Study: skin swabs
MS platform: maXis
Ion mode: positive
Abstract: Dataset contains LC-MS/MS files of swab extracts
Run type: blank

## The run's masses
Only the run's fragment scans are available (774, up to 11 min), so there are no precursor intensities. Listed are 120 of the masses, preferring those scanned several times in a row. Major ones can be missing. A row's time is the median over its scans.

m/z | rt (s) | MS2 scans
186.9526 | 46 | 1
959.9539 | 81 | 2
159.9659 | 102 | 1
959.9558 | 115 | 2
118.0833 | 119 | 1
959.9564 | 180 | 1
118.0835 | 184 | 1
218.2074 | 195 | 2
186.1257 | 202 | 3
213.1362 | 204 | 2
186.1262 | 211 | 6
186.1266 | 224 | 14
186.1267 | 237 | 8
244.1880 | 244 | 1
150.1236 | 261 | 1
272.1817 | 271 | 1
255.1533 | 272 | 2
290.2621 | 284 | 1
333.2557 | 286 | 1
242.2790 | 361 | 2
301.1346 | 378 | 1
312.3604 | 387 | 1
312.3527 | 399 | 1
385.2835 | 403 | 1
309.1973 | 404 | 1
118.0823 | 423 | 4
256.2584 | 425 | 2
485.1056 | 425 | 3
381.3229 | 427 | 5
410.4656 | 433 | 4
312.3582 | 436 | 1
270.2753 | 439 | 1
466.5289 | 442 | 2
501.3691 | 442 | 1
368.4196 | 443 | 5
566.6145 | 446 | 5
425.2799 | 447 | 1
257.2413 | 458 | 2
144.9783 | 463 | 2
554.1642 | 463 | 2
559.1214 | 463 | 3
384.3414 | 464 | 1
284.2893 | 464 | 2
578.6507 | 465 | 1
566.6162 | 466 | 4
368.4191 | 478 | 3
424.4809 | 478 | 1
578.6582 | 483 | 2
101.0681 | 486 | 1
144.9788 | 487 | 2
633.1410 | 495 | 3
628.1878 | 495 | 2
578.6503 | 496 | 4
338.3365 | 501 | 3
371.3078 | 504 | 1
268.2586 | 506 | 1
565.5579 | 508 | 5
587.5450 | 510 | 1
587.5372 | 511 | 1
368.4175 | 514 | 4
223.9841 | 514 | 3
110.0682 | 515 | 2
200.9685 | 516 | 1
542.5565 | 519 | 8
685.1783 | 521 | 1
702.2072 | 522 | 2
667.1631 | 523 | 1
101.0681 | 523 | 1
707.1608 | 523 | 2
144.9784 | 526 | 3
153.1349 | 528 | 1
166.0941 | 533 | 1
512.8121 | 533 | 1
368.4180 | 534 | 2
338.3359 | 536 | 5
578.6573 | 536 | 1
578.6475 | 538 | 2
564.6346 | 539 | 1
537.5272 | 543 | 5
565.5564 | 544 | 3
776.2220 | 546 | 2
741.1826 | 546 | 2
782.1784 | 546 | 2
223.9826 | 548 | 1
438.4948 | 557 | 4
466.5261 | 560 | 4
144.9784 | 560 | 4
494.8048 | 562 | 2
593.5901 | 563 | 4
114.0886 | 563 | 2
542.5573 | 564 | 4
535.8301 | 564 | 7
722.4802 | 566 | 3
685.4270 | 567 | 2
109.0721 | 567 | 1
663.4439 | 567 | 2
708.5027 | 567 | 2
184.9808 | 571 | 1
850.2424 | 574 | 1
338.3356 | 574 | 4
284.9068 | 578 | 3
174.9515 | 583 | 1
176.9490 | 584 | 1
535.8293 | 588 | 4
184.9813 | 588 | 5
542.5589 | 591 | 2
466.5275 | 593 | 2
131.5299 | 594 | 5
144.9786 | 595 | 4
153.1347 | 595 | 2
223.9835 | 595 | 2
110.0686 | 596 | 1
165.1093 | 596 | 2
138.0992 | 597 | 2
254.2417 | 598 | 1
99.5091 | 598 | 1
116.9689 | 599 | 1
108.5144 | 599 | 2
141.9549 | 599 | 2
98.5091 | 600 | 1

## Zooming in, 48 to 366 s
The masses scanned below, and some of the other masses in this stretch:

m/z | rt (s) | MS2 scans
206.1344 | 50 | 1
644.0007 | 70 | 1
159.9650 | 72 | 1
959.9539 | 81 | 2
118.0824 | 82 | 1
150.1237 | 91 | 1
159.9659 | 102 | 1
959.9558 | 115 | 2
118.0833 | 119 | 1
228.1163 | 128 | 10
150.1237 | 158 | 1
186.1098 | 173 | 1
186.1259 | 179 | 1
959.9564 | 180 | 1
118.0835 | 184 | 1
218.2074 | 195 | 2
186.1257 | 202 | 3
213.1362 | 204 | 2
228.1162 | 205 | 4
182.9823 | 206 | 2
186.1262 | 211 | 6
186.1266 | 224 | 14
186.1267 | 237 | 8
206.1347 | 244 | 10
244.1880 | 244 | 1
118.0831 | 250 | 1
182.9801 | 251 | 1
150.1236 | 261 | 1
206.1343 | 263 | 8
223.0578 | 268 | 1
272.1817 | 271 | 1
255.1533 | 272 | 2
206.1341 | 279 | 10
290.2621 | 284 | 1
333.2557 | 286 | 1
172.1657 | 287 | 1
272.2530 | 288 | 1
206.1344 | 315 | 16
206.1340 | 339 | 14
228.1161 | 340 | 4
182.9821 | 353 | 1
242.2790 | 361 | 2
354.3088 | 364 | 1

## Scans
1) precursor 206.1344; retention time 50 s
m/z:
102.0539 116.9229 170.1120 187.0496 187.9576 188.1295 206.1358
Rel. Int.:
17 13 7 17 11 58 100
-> Losses from the precursor: 2 H2O to 170.1120. Formula: undetermined. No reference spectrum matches.

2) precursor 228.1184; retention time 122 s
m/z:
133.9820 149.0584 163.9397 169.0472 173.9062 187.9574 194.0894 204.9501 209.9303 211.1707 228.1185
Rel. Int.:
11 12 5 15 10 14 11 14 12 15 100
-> Tentative composition C9H19NNaO4+. This ion alone may not settle the call.

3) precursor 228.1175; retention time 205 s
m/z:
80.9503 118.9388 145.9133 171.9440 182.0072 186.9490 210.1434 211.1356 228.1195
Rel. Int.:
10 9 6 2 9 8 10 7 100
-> Tentative composition C9H19NNaO4+. This ion alone may not settle the call.

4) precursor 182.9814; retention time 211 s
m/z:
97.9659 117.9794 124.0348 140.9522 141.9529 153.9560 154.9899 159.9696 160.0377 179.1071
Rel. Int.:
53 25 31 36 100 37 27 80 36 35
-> Reads as inorganic or metal-containing ion. This scan alone may not settle the call.

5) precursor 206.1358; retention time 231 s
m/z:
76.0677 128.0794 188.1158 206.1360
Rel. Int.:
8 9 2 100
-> Tentative composition C9H20NO4+. This scan alone may not settle the call.

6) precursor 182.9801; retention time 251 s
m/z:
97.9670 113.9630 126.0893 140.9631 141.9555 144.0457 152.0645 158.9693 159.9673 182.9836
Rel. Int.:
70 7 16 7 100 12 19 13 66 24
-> Reads as inorganic or metal-containing ion.

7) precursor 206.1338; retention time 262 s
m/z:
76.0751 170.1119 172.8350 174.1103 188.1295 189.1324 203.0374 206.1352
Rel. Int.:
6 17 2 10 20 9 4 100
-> Losses from the precursor: 2 H2O to 170.1119. Small ions: 76.0751 C3H10NO+. Formula: undetermined. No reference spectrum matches.

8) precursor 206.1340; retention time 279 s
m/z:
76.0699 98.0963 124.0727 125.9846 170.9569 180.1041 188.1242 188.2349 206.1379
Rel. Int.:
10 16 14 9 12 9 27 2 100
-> Losses from the precursor: H2O to 188.1242. Small ions: 98.0963 C6H12N+. Formula: undetermined. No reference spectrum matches.

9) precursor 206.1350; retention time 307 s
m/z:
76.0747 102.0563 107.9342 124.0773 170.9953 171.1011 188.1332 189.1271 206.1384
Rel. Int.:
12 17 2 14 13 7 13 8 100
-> Formula: undetermined. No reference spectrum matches.

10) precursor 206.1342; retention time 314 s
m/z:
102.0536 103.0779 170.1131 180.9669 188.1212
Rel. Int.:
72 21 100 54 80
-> Losses from the precursor: 2 H2O to 170.1131. Formula: undetermined. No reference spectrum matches.

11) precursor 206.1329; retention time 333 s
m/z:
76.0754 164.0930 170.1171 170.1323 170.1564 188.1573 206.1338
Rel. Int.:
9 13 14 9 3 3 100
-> Losses from the precursor: HCl to 170.1564. Small ions: 76.0754 C3H10NO+. Formula: undetermined. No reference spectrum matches.

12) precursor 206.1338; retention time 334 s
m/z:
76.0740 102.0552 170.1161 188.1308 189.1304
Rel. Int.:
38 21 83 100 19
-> Formula: undetermined. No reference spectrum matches.

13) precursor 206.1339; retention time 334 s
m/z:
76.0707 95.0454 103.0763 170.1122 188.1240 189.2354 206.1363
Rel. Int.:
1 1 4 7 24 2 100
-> Losses from the precursor: H2O to 188.1240, 2 H2O to 170.1122. Formula: undetermined. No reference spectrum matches.

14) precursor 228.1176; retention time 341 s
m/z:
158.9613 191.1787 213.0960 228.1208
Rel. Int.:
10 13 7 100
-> Ion formula C9H19NNaO4+; adduct and structure open. This ion alone may not settle the call.

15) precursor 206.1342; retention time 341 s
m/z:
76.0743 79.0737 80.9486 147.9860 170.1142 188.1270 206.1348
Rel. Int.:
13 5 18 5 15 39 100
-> Losses from the precursor: 2 H2O to 170.1142. Formula: undetermined. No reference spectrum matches.

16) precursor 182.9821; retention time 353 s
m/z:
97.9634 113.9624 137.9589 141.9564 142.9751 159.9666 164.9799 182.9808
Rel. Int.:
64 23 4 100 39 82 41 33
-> Reads as inorganic or metal-containing ion. This scan alone may not settle the call.

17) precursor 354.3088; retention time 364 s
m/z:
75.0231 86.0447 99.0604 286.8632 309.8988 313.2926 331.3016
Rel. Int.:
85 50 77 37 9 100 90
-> Tentative composition C23H41NNa+. This ion alone may not settle the call. Some main peaks are unassigned, so the spectrum may be mixed.

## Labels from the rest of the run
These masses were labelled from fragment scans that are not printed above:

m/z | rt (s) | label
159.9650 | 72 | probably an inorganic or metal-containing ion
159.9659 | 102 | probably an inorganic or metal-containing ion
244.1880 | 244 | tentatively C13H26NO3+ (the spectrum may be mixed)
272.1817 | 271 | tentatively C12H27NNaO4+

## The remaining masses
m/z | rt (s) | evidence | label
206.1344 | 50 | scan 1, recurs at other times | unknown (perhaps background, or a peak's tail)
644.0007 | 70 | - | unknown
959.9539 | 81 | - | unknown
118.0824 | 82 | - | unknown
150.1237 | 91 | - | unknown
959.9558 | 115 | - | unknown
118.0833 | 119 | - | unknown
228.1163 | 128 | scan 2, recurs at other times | tentatively C9H19NNaO4+ (perhaps background, or a peak's tail)
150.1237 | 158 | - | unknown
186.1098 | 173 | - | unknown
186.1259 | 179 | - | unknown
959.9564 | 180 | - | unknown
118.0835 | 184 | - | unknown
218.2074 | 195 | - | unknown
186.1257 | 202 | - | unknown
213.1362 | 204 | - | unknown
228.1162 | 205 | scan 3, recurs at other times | tentatively C9H19NNaO4+ (perhaps background, or a peak's tail)
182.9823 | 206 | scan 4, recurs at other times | probably an inorganic or metal-containing ion (perhaps background, or a peak's tail)
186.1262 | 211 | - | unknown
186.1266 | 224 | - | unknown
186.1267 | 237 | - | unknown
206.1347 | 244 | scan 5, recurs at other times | tentatively C9H20NO4+ (perhaps background, or a peak's tail)
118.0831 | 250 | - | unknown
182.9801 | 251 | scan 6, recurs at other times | probably an inorganic or metal-containing ion (perhaps background, or a peak's tail)
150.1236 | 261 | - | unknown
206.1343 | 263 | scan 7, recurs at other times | unknown (perhaps background, or a peak's tail)
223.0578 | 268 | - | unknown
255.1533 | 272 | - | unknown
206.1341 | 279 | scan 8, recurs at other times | unknown (perhaps background, or a peak's tail)
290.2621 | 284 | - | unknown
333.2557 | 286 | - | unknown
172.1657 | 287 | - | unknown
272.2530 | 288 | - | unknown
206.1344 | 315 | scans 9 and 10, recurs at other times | unknown (perhaps background, or a peak's tail)
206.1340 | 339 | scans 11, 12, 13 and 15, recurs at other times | unknown (perhaps background, or a peak's tail)
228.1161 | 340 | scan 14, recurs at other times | probably C9H19NNaO4+ (perhaps background, or a peak's tail)
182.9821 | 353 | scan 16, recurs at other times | probably an inorganic or metal-containing ion (perhaps background, or a peak's tail)
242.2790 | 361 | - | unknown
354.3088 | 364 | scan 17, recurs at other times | tentatively C23H41NNa+ (the spectrum may be mixed) (perhaps background, or a peak's tail)